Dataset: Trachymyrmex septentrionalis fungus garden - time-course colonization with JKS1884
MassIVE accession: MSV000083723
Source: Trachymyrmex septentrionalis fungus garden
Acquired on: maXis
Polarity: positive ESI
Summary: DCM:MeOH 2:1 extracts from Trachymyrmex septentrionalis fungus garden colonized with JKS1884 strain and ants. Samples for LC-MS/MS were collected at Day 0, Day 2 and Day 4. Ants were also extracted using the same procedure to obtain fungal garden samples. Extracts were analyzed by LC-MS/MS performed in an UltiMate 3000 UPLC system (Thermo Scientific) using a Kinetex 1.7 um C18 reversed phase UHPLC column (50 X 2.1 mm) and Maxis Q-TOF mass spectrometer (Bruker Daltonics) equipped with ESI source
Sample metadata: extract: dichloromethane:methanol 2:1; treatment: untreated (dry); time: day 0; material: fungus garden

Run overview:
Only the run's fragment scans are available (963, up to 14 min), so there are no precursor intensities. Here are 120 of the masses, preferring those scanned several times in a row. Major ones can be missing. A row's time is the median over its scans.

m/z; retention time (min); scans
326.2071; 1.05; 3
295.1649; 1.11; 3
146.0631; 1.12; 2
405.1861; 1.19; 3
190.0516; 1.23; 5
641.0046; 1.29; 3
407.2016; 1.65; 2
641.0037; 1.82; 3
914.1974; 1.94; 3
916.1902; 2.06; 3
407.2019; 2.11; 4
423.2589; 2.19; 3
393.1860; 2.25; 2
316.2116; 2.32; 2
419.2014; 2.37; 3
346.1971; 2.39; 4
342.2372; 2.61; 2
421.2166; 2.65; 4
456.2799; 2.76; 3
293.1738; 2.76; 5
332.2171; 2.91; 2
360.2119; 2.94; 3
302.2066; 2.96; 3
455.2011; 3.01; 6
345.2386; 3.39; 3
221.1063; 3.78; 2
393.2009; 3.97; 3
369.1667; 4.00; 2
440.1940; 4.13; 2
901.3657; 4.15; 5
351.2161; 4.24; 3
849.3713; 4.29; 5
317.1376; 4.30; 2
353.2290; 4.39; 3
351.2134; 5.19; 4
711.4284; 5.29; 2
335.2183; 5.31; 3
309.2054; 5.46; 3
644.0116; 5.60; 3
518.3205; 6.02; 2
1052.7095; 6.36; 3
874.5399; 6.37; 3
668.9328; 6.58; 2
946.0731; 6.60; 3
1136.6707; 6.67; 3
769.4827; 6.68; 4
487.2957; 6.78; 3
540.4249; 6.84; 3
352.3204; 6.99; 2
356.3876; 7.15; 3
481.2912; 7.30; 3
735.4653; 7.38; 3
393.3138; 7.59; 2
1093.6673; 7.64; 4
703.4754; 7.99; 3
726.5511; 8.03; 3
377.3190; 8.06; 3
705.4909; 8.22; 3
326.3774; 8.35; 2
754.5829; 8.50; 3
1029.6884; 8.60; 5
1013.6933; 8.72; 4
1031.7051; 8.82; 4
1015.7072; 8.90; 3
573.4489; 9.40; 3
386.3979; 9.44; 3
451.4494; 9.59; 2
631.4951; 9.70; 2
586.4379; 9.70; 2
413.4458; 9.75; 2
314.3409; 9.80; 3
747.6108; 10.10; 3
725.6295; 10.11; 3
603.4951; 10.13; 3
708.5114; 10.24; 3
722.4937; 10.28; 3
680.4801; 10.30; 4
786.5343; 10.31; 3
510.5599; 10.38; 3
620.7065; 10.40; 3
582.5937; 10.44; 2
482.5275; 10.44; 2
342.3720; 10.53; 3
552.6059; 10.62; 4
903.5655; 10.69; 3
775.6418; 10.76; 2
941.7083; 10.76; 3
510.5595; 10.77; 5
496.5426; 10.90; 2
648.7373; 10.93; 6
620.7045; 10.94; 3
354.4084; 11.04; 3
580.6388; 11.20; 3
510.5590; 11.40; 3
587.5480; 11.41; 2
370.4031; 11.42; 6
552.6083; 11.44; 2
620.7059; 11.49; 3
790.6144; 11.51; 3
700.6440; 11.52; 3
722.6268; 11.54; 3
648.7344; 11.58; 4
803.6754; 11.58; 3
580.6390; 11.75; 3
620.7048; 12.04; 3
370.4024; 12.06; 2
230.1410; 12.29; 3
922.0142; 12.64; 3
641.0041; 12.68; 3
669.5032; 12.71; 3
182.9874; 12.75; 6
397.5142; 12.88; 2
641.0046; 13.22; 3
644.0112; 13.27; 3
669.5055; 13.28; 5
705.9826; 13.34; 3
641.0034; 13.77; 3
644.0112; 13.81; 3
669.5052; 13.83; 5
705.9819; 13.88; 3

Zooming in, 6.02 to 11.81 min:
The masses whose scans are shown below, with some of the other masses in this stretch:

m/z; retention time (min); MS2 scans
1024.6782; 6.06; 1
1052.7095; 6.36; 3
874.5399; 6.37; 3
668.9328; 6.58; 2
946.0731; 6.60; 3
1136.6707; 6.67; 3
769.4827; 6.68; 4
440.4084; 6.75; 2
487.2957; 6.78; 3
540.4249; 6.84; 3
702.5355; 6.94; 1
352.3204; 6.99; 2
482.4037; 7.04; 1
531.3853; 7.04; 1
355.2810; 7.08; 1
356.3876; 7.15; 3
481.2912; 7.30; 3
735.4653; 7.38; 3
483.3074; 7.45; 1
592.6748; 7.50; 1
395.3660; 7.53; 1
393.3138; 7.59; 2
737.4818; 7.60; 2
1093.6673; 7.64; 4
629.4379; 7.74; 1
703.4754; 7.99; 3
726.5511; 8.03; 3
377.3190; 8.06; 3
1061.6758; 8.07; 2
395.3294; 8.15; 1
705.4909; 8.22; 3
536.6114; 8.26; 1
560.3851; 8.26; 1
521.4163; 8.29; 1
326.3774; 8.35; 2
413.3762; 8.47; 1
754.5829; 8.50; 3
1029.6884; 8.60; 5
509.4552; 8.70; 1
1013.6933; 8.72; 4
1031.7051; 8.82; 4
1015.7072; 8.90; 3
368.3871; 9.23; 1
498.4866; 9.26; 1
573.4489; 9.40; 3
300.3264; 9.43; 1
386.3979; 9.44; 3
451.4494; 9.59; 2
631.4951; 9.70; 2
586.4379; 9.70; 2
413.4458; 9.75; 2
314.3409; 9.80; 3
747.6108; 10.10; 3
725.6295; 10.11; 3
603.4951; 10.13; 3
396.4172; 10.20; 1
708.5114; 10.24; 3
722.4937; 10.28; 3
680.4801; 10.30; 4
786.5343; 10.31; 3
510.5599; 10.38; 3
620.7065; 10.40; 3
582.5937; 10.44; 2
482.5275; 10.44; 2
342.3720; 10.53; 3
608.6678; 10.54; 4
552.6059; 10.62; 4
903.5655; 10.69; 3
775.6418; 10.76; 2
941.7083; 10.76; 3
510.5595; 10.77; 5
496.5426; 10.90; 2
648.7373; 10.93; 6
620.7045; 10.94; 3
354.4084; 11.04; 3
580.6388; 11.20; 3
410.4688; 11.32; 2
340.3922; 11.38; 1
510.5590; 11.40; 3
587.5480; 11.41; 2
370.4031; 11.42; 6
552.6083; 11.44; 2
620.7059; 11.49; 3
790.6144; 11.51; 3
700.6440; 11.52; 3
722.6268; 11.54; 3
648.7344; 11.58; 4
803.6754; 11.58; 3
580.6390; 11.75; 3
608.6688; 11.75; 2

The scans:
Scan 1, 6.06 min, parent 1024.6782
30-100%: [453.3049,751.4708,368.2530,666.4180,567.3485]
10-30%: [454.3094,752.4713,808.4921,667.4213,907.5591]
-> Likely Hypocrin NPDG D, CCCCCCCC(=O)NC(C)(C)C(=O)NCC(=O)NC(C(=O)NC(C)(C)C(=O)NCC(=O)NCC(=O)NC(C(=O)NC(C)(C)C(=O)NCC(=O)NC(C(=O)NC(CO)CC(C)C)C(C)C)C(C)C)C(C)C or a close isomer (C49H89N11O12, [M+H]+).

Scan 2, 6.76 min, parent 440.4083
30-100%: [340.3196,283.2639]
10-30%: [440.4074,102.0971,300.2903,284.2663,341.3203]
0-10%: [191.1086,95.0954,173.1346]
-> Best ion formula, uncertain: C27H54NO3+. This scan alone may not settle the call.

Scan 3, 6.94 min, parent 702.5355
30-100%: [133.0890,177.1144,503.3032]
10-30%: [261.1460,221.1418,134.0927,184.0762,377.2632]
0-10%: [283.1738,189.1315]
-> Best ion formula, uncertain: C35H76NO12+.

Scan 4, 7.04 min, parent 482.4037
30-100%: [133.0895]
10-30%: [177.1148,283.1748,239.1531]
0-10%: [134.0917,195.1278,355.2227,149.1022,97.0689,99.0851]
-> Best ion formula, uncertain: C25H56NO7+. This scan alone may not settle the call.

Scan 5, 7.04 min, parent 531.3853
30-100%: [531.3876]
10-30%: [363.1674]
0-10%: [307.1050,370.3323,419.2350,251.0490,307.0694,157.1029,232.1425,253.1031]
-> Best ion formula, uncertain: C27H56NaO8+. Another ion of the same compound would help confirm this.

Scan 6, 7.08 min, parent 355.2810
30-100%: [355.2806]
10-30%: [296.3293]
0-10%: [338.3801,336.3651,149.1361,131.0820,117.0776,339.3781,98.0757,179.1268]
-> By mass alone: 131.0820 C5H11N2O2+. Formula: undetermined. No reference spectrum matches.

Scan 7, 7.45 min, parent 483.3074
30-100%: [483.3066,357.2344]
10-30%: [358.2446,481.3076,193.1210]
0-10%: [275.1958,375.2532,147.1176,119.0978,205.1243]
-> By mass alone: 147.1176 C11H15+. Formula: undetermined. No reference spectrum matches.

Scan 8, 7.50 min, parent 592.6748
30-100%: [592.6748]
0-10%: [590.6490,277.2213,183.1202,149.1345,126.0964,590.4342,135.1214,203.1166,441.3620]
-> Best ion formula, uncertain: C41H86N+. This scan alone may not settle the call.

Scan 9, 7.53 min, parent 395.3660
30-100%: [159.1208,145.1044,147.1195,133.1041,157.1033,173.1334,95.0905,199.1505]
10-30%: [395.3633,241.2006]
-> By mass alone: 173.1334 C13H17+. Formula: undetermined. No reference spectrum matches.

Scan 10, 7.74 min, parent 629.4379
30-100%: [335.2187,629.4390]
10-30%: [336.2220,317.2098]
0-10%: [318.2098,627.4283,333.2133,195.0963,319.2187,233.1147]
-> Best ion formula, uncertain: C36H62NaO7+. The call may need more than this one scan.

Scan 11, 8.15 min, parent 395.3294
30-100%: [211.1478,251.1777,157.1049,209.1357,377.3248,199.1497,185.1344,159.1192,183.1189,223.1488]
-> Best ion formula, uncertain: C28H43O+. Another ion of the same compound would help confirm this.

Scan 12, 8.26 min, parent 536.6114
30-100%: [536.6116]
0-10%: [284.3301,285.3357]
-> Composition C37H78N+; not identified further. This scan alone may not settle the call.

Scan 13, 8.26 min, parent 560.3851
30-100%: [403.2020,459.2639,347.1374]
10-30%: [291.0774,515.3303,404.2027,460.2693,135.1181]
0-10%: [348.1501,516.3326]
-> Mass differences fit C2H7N to 515.3303. By mass alone: 135.1181 C10H15+. Formula: undetermined. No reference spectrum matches.

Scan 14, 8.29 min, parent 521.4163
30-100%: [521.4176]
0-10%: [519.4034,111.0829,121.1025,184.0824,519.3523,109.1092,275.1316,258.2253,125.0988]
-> Composition C30H58NaO5+; not identified further. Another ion of the same compound would help confirm this.

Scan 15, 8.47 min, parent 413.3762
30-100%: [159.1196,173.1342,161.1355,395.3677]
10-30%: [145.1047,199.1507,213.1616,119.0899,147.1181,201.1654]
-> Mass differences fit H2O to 395.3677. Composition C29H49O+; not identified further. This scan alone may not settle the call. Much of the strong signal is not assigned to this ion.

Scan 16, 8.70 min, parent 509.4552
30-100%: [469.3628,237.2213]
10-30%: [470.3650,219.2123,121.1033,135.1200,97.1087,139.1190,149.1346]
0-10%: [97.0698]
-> Assigned ions: 237.2213 C16H29O+, 219.2123 C16H27+. Best ion formula, uncertain: C32H61O4+. Much of the strong signal is not assigned to this ion.

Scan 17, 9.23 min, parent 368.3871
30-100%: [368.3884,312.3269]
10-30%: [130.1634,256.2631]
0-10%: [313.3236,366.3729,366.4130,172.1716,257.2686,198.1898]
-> Mass differences fit C4H8 to 312.3269. Best ion formula, uncertain: C24H50NO+. This scan alone may not settle the call.

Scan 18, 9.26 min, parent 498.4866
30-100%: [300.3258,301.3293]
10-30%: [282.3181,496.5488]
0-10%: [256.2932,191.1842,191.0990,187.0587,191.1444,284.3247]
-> Assigned ions: 300.3258 C19H42NO+, 282.3181 C19H40N+, 191.1444 C13H19O+. Best ion formula, uncertain: C31H64NO3+.

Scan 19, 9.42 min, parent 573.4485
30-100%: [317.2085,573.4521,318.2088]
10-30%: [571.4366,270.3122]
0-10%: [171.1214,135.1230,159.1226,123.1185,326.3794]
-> Best ion formula, uncertain: C34H62NaO5+. This scan alone may not settle the call.

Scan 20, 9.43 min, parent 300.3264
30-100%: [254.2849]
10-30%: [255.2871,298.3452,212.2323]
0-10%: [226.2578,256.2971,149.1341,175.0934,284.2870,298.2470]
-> Composition C19H42NO+; not identified further. This scan alone may not settle the call.

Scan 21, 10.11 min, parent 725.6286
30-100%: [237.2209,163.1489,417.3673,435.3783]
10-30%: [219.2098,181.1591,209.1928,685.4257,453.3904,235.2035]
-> Best ion formula, uncertain: C44H85O7+. This scan alone may not settle the call.

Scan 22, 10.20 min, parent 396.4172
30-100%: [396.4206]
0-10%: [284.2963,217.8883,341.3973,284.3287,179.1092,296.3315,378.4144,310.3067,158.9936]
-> Best ion formula, uncertain: C26H54NO+. This scan alone may not settle the call.

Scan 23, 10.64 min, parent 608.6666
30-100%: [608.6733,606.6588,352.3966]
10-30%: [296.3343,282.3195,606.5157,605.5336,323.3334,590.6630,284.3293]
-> Mass differences fit H2O to 590.6630. Best ion formula, uncertain: C41H86NO+. This scan alone may not settle the call.

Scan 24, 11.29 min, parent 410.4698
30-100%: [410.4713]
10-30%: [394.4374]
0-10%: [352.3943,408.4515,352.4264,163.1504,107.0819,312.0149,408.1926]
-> Best ion formula, uncertain: C28H60N+. This scan alone may not settle the call.

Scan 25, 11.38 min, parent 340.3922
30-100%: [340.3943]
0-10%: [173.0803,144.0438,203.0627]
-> Best ion formula, uncertain: C23H50N+. This scan alone may not settle the call.

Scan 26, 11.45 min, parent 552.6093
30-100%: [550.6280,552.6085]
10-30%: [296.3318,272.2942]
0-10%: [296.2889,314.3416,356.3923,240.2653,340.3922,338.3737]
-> Best ion formula, uncertain: C37H78NO+. This scan alone may not settle the call.

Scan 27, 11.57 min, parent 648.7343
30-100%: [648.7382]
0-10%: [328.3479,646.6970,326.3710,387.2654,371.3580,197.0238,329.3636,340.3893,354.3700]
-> Best ion formula, uncertain: C45H94N+. This scan alone may not settle the call.

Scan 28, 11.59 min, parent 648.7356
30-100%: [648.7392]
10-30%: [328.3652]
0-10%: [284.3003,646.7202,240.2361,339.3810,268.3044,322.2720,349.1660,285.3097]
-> Best ion formula, uncertain: C45H94N+. This scan alone may not settle the call.

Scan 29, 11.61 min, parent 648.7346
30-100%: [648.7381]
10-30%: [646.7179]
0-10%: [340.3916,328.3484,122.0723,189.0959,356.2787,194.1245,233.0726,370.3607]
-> Best ion formula, uncertain: C45H94N+. This scan alone may not settle the call.

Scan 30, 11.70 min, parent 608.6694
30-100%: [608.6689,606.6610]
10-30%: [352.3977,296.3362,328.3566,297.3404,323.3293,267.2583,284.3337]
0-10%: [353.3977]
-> Best ion formula, uncertain: C41H86NO+.

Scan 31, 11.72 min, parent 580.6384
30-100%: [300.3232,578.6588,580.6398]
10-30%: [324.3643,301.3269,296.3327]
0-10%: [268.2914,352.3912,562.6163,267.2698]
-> Best ion formula, uncertain: C39H82NO+. This scan alone may not settle the call.

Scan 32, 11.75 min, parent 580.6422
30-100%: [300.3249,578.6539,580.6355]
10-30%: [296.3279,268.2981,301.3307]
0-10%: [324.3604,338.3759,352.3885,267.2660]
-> Best ion formula, uncertain: C39H82NO+. This scan alone may not settle the call.

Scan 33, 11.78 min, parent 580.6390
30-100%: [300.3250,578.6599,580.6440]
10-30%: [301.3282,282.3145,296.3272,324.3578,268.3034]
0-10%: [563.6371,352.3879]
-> Best ion formula, uncertain: C39H82NO+. This scan alone may not settle the call.

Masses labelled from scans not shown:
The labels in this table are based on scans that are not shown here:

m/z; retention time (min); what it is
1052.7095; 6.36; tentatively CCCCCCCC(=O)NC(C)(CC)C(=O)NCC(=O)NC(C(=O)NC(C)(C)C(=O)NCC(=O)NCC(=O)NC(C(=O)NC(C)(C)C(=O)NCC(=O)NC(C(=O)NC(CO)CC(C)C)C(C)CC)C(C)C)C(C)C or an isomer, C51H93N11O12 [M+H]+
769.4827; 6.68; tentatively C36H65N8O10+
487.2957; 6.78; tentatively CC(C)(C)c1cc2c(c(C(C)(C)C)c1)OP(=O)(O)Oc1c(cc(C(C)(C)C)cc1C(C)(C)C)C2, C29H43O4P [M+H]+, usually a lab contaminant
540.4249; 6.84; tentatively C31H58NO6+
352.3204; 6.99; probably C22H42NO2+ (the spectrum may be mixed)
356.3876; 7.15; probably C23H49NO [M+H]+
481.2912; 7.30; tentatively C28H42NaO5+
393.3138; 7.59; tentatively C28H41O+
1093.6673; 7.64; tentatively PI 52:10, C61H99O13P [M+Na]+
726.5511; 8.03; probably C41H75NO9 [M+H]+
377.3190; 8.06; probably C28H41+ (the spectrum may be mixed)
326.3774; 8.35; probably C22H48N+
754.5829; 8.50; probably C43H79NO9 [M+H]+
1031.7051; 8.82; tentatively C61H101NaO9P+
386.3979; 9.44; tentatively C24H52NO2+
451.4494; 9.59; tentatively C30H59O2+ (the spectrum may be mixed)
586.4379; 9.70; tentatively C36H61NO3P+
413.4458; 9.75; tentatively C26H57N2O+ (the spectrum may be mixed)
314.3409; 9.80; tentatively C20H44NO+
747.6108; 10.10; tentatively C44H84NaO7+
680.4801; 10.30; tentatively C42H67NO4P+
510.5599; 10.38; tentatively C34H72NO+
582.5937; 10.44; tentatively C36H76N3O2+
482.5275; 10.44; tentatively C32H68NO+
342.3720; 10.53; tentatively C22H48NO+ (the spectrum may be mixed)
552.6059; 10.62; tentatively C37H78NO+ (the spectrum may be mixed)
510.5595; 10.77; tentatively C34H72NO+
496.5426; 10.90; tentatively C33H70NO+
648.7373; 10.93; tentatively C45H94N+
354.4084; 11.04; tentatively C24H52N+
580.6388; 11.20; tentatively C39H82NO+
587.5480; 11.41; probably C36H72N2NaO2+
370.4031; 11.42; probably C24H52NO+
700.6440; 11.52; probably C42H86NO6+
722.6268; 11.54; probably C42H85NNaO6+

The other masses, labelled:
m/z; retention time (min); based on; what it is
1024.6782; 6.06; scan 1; likely Hypocrin NPDG D or an isomer, C49H89N11O12 [M+H]+
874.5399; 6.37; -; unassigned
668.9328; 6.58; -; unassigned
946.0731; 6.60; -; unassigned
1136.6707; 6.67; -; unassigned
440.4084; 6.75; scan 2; tentatively C27H54NO3+
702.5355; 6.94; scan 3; tentatively C35H76NO12+
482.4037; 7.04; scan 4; tentatively C25H56NO7+
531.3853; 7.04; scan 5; tentatively C27H56NaO8+
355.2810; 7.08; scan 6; unassigned
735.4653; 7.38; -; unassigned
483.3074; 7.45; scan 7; unassigned
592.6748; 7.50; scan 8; tentatively C41H86N+
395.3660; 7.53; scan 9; unassigned
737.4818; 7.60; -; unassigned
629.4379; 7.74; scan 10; tentatively C36H62NaO7+
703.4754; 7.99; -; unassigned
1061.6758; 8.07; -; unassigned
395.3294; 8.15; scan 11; tentatively C28H43O+
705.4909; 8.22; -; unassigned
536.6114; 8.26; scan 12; probably C37H78N+
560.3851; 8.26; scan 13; unassigned
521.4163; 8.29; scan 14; probably C30H58NaO5+
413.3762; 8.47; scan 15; probably C29H49O+ (the spectrum may be mixed)
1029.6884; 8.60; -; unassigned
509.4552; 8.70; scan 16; tentatively C32H61O4+ (the spectrum may be mixed)
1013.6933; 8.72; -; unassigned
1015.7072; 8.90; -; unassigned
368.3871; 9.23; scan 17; tentatively C24H50NO+
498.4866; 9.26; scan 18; tentatively C31H64NO3+
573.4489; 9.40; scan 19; tentatively C34H62NaO5+
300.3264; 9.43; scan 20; probably C19H42NO+
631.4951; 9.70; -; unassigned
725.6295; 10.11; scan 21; tentatively C44H85O7+
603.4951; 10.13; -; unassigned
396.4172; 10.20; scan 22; tentatively C26H54NO+
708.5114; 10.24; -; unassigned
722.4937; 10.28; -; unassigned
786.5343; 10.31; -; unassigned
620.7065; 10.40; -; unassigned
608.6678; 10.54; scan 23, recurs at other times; tentatively C41H86NO+ (perhaps background, or a peak's tail)
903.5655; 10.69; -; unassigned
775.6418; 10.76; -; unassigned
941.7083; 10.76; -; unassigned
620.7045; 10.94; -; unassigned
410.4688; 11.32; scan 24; tentatively C28H60N+
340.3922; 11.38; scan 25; tentatively C23H50N+
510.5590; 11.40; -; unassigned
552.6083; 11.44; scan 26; tentatively C37H78NO+
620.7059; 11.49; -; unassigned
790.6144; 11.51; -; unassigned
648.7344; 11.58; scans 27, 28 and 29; tentatively C45H94N+
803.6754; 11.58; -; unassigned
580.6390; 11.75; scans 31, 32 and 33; tentatively C39H82NO+
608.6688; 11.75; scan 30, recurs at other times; tentatively C41H86NO+ (perhaps background, or a peak's tail)